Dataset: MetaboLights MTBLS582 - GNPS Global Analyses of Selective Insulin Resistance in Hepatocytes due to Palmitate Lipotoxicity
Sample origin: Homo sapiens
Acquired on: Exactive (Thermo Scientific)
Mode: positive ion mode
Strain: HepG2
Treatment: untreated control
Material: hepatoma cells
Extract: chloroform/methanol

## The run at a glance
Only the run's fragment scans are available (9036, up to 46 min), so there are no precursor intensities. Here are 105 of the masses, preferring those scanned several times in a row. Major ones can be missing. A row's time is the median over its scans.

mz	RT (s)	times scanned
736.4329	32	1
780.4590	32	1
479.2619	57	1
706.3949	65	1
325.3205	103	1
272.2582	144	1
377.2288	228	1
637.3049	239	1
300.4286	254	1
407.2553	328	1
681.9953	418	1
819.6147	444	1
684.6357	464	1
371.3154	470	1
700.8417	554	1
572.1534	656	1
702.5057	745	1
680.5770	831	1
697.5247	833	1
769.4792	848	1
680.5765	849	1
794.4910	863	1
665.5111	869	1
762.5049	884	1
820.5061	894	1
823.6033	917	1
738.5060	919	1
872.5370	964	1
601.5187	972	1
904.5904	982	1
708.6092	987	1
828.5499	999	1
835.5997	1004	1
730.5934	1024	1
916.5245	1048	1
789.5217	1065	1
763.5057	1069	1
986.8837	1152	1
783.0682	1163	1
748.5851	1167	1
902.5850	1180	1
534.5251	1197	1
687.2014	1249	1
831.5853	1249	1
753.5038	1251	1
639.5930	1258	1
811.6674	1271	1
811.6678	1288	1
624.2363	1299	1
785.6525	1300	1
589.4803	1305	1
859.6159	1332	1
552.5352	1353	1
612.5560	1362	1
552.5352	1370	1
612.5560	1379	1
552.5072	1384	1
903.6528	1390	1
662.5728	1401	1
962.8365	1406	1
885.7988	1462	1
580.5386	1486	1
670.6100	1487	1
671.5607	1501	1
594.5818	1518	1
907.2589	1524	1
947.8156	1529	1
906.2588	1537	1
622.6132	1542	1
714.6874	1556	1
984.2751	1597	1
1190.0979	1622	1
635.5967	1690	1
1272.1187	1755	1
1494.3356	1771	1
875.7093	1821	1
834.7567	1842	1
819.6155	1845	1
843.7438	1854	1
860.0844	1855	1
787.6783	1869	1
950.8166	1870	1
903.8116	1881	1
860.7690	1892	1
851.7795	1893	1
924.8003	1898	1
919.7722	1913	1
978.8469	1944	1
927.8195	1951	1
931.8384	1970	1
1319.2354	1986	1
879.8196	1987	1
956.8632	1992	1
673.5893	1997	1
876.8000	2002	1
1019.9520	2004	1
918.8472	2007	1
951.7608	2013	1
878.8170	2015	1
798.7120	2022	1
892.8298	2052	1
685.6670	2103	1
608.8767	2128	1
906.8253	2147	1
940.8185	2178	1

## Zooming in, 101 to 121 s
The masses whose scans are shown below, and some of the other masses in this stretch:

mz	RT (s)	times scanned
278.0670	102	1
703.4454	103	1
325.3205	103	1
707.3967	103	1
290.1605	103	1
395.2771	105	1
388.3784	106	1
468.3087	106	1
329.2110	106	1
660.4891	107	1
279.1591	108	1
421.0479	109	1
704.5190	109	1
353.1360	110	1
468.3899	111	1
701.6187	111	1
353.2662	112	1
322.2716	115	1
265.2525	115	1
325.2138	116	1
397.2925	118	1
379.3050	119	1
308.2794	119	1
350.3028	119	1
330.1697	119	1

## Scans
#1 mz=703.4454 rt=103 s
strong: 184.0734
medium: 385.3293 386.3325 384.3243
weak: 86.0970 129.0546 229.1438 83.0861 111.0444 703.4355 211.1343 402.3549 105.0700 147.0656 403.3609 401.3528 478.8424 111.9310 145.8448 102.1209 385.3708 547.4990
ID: Small ions: 129.0546 C6H9O3+, 86.0970 C5H12N+, 83.0861 C6H11+.

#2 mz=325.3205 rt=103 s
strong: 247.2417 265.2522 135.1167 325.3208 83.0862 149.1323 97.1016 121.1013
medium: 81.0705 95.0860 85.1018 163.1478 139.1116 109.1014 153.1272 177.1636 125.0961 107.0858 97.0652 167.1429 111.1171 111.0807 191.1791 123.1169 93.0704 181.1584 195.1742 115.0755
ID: Small ions: 125.0961 C8H13O+, 123.1169 C9H15+, 121.1013 C9H13+, 115.0755 C6H11O2+, 111.1171 C8H15+, 111.0807 C7H11O+, 109.1014 C8H13+, 107.0858 C8H11+, 97.1016 C7H13+, 97.0652 C6H9O+, 95.0860 C7H11+, 93.0704 C7H9+, 85.1018 C6H13+, 83.0862 C6H11+, 81.0705 C6H9+.

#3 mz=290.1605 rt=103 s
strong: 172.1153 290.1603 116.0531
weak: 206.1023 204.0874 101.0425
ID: C14H28NOS2+; most likely C14H27NOS2 as [M+H]+. No structure assigned. Estimated probability 0.73.
Peak assignments:
  290.1603 C14H28NOS2+ (precursor)
  204.0874 C9H18NS2+
  172.1153 C9H18NS+
  116.0531 C5H10NS+

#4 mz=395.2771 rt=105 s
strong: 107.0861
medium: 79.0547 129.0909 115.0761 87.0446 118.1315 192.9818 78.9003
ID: Small ions: 115.0761 C6H11O2+, 107.0861 C8H11+, 87.0446 C4H7O2+, 79.0547 C6H7+.

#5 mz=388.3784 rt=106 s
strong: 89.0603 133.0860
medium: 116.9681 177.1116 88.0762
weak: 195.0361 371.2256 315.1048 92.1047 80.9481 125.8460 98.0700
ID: Small ions: 133.0860 C6H13O3+, 89.0603 C4H9O2+, 88.0762 C4H10NO+. Possible markers: 133.0860 (polyethylene glycol unit), 89.0603 (polyethylene glycol unit).

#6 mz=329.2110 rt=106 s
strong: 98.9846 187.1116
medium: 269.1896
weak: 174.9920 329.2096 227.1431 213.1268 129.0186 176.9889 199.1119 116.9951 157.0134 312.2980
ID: C21H29O3+; most likely C21H28O3 as [M+H]+. No structure assigned. Much of the strong signal is not assigned to this ion.

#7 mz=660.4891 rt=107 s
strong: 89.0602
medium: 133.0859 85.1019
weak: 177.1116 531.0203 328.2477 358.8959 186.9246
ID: Tentatively CCCCCCCCCCOCCOCCOCCOCCOCCOCCOCCOCCOCCOCCOCCO or a related isomer (C32H66O12, [M+NH4]+). Estimated probability 0.52. Class: Organooxygen compounds.
Possible structures for C32H66O12 [M+NH4]+ (probability):
  CCCCCCCCCCOCCOCCOCCOCCOCCOCCOCCOCCOCCOCCOCCO 35%
  none of these 65%
Peak assignments:
  133.0859 C6H13O3+
  89.0602 C4H9O2+
  85.1019 C6H13+

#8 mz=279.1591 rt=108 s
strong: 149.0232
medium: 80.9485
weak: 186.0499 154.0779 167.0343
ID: C16H23O4+; most likely C16H22O4 as [M+H]+. No structure assigned. Estimated probability 0.78. Class: Benzene and substituted derivatives.
Possible structures for C16H22O4 [M+H]+ (probability):
  O=C1CCC2(CC1)OOC1(O2)C2CC3CC(C2)CC1C3 16%
  Diisobutyl phthalate, CC(C)COC(=O)c1ccccc1C(=O)OCC(C)C 6%
  Dibutyl phthalate, CCCCOC(=O)c1ccccc1C(=O)OCCCC 5%
  none of these 73%
Peak assignments:
  149.0232 C8H5O3+

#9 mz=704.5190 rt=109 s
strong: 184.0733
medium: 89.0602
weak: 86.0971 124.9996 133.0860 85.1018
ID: C38H75NO8P+; most likely C38H74NO8P as [M+H]+. No structure assigned. Estimated probability 0.92. Class: Glycerophospholipids.
Peak assignments:
  184.0733 C5H15NO4P+
  124.9996 C2H6O4P+
  86.0971 C5H12N+

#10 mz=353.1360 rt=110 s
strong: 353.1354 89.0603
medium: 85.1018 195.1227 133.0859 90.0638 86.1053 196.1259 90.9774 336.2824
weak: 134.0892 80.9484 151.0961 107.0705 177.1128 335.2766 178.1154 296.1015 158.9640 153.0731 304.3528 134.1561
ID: Small ions: 133.0859 C6H13O3+, 107.0705 C4H11O3+, 89.0603 C4H9O2+, 85.1018 C6H13+. Possible markers: 133.0859 (polyethylene glycol unit), 89.0603 (polyethylene glycol unit).

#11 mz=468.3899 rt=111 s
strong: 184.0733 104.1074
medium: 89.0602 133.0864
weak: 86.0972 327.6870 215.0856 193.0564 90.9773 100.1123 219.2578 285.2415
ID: Small ions: 133.0864 C6H13O3+, 104.1074 C5H14NO+, 89.0602 C4H9O2+, 86.0972 C5H12N+. Possible markers: 133.0864 (polyethylene glycol unit), 104.1074 (choline), 89.0602 (polyethylene glycol unit).

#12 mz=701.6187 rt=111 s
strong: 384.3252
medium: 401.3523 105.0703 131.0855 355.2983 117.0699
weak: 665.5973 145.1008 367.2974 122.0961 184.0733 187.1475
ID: Ion formula probably C44H81N2O4+. Estimated probability 0.67. Class: Fatty Acyls.
Possible structures for C44H80N2O4 [M+H]+ (probability):
  CCCCCCC(O)CCCCCCCCCCC(=O)NCc1cccc(CNC(=O)CCCCCCCCCCC(O)CCCCCC)c1 33%
  none of these 67%
Peak assignments:
  145.1008 C11H13+
  131.0855 C10H11+
  117.0699 C9H9+
  105.0703 C8H9+

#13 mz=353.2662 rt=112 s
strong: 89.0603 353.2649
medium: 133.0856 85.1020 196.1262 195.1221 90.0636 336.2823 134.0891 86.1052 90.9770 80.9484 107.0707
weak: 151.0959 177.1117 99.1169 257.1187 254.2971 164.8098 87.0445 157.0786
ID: Small ions: 107.0707 C4H11O3+, 99.1169 C7H15+, 89.0603 C4H9O2+, 85.1020 C6H13+. Possible markers: 89.0603 (polyethylene glycol unit).

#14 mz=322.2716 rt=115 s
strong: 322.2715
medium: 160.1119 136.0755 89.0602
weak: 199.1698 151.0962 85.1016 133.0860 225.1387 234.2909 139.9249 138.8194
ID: Composition C18H37NNaO2+; not identified further. This ion alone may not settle the call.

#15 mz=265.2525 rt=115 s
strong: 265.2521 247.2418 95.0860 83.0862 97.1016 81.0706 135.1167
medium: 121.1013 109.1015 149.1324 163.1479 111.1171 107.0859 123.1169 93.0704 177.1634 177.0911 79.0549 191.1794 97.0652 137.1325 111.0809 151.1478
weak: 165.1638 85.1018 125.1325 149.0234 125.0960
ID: Composition C18H33O+; not identified further. Estimated probability 1.00. Class: Fatty Acyls.
Peak assignments:
  265.2521 C18H33O+ (precursor)
  191.1794 C14H23+
  177.1634 C13H21+
  165.1638 C12H21+
  163.1479 C12H19+
  151.1478 C11H19+
  149.1324 C11H17+
  137.1325 C10H17+
  135.1167 C10H15+
  125.1325 C9H17+
  125.0960 C8H13O+
  123.1169 C9H15+
  121.1013 C9H13+
  111.1171 C8H15+
  111.0809 C7H11O+
  109.1015 C8H13+
  107.0859 C8H11+
  97.1016 C7H13+
  97.0652 C6H9O+
  95.0860 C7H11+
  93.0704 C7H9+
  85.1018 C6H13+
  83.0862 C6H11+
  81.0706 C6H9+
  79.0549 C6H7+

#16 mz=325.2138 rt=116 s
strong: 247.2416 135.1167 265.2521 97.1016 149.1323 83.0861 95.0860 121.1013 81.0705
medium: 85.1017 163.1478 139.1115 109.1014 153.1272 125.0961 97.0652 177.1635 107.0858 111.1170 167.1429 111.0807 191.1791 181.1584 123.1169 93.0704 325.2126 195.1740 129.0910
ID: Small ions: 129.0910 C7H13O2+, 125.0961 C8H13O+, 123.1169 C9H15+, 121.1013 C9H13+, 111.1170 C8H15+, 111.0807 C7H11O+, 109.1014 C8H13+, 107.0858 C8H11+, 97.1016 C7H13+, 97.0652 C6H9O+, 95.0860 C7H11+, 93.0704 C7H9+, 85.1017 C6H13+, 83.0861 C6H11+, 81.0705 C6H9+.

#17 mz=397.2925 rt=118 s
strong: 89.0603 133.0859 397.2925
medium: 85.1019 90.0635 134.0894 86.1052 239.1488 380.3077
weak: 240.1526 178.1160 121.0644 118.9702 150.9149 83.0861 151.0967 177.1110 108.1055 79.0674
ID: Small ions: 133.0859 C6H13O3+, 89.0603 C4H9O2+, 85.1019 C6H13+. Possible markers: 133.0859 (polyethylene glycol unit), 89.0603 (polyethylene glycol unit).

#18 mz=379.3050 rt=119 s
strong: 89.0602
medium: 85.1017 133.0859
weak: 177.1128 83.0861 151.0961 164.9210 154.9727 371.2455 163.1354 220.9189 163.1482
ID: Tentatively 2-[2-[2-[2-(2-decoxyethoxy)ethoxy]ethoxy]ethoxy]ethanol, CCCCCCCCCCOCCOCCOCCOCCOCCO or a related isomer (C20H42O6, [M+H]+). Estimated probability 0.51. Class: Organooxygen compounds.
Possible structures for C20H42O6 [M+H]+ (probability):
  2-[2-[2-[2-(2-decoxyethoxy)ethoxy]ethoxy]ethoxy]ethanol, CCCCCCCCCCOCCOCCOCCOCCOCCO 37%
  CCCCCCC(C)CCOCCOCCOCCOCCOCCO 6%
  none of these 57%
Peak assignments:
  177.1128 C8H17O4+
  151.0961 C6H15O4+
  133.0859 C6H13O3+
  89.0602 C4H9O2+
  85.1017 C6H13+
  83.0861 C6H11+

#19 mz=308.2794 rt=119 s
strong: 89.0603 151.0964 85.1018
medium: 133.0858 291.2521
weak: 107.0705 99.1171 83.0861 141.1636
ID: Tentatively 2-[2-(2-decoxyethoxy)ethoxy]ethanol, CCCCCCCCCCOCCOCCOCCO or a related isomer (C16H34O4, [M+NH4]+). Estimated probability 0.52. Class: Organooxygen compounds.
Possible structures for C16H34O4 [M+NH4]+ (probability):
  2-[2-(2-decoxyethoxy)ethoxy]ethanol, CCCCCCCCCCOCCOCCOCCO 44%
  2-[2-[2-(8-methylnonoxy)ethoxy]ethoxy]ethanol, CC(C)CCCCCCCOCCOCCOCCO 11%
  none of these 45%
Peak assignments:
  151.0964 C6H15O4+
  107.0705 C4H11O3+
  99.1171 C7H15+
  85.1018 C6H13+

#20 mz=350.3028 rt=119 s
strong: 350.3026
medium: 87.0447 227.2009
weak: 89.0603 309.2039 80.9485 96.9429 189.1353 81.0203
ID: Likely NAE 18:0, CCCCCCCCCCCCCCCCCC(=O)NCCO or a close isomer (C20H41NO2, [M+Na]+). Estimated probability 0.70. Class: Organonitrogen compounds. This ion alone may not settle the call.
Peak assignments:
  350.3026 C20H41NNaO2+ (precursor)
  227.2009 C14H27O2+
  87.0447 C4H7O2+

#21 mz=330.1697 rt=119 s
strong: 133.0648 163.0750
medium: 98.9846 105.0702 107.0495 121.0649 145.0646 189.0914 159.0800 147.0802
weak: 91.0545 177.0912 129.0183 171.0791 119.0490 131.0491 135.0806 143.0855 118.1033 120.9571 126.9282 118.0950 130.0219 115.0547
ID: Tentatively c1cc(OCC2CO2)ccc1Cc1ccc(OCC2CO2)cc1 or a related isomer (C19H20O4, [M+NH4]+). Estimated probability 0.57. Class: Benzene and substituted derivatives.
Possible structures for C19H20O4 [M+NH4]+ (probability):
  c1cc(OCC2CO2)ccc1Cc1ccc(OCC2CO2)cc1 15%
  c1ccc(OCC2CO2)c(Cc2ccccc2OCC2CO2)c1 12%
  c1ccc(OCC2CO2)c(Cc2ccc(OCC3CO3)cc2)c1 7%
  none of these 66%
Peak assignments:
  189.0914 C12H13O2+
  177.0912 C11H13O2+
  163.0750 C10H11O2+
  159.0800 C11H11O+
  147.0802 C10H11O+
  145.0646 C10H9O+
  133.0648 C9H9O+
  131.0491 C9H7O+
  129.0183 C5H5O4+
  121.0649 C8H9O+
  119.0490 C8H7O+
  107.0495 C7H7O+
  105.0702 C8H9+
  91.0545 C7H7+

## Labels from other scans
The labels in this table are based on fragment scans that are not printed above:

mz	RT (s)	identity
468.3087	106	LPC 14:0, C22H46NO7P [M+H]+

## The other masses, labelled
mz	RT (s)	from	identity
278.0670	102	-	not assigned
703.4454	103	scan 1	not assigned
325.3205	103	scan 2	not assigned
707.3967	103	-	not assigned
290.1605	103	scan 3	probably C14H27NOS2 [M+H]+
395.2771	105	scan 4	not assigned
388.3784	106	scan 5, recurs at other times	not assigned (perhaps background, or a peak's tail)
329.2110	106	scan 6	probably C21H28O3 [M+H]+ (the spectrum may be mixed)
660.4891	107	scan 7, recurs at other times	tentatively CCCCCCCCCCOCCOCCOCCOCCOCCOCCOCCOCCOCCOCCOCCO or an isomer, C32H66O12 [M+NH4]+, usually a lab contaminant (perhaps background, or a peak's tail)
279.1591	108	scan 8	probably C16H22O4 [M+H]+
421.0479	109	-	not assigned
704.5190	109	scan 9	probably C38H74NO8P [M+H]+
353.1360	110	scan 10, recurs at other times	not assigned (perhaps background, or a peak's tail)
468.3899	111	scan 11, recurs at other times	not assigned (perhaps background, or a peak's tail)
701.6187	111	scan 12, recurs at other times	tentatively C44H81N2O4+ (perhaps background, or a peak's tail)
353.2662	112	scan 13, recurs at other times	not assigned (perhaps background, or a peak's tail)
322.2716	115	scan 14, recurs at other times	probably C18H37NNaO2+ (perhaps background, or a peak's tail)
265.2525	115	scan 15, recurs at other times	C18H33O+ (perhaps background, or a peak's tail)
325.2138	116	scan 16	not assigned
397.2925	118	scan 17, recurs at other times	not assigned (perhaps background, or a peak's tail)
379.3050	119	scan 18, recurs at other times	tentatively 2-[2-[2-[2-(2-decoxyethoxy)ethoxy]ethoxy]ethoxy]ethanol or an isomer, C20H42O6 [M+H]+, usually a lab contaminant (perhaps background, or a peak's tail)
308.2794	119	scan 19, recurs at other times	tentatively 2-[2-(2-decoxyethoxy)ethoxy]ethanol or an isomer, C16H34O4 [M+NH4]+, usually a lab contaminant (perhaps background, or a peak's tail)
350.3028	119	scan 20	likely NAE 18:0 or an isomer, C20H41NO2 [M+Na]+
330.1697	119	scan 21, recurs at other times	tentatively c1cc(OCC2CO2)ccc1Cc1ccc(OCC2CO2)cc1 or an isomer, C19H20O4 [M+NH4]+, usually a lab contaminant (perhaps background, or a peak's tail)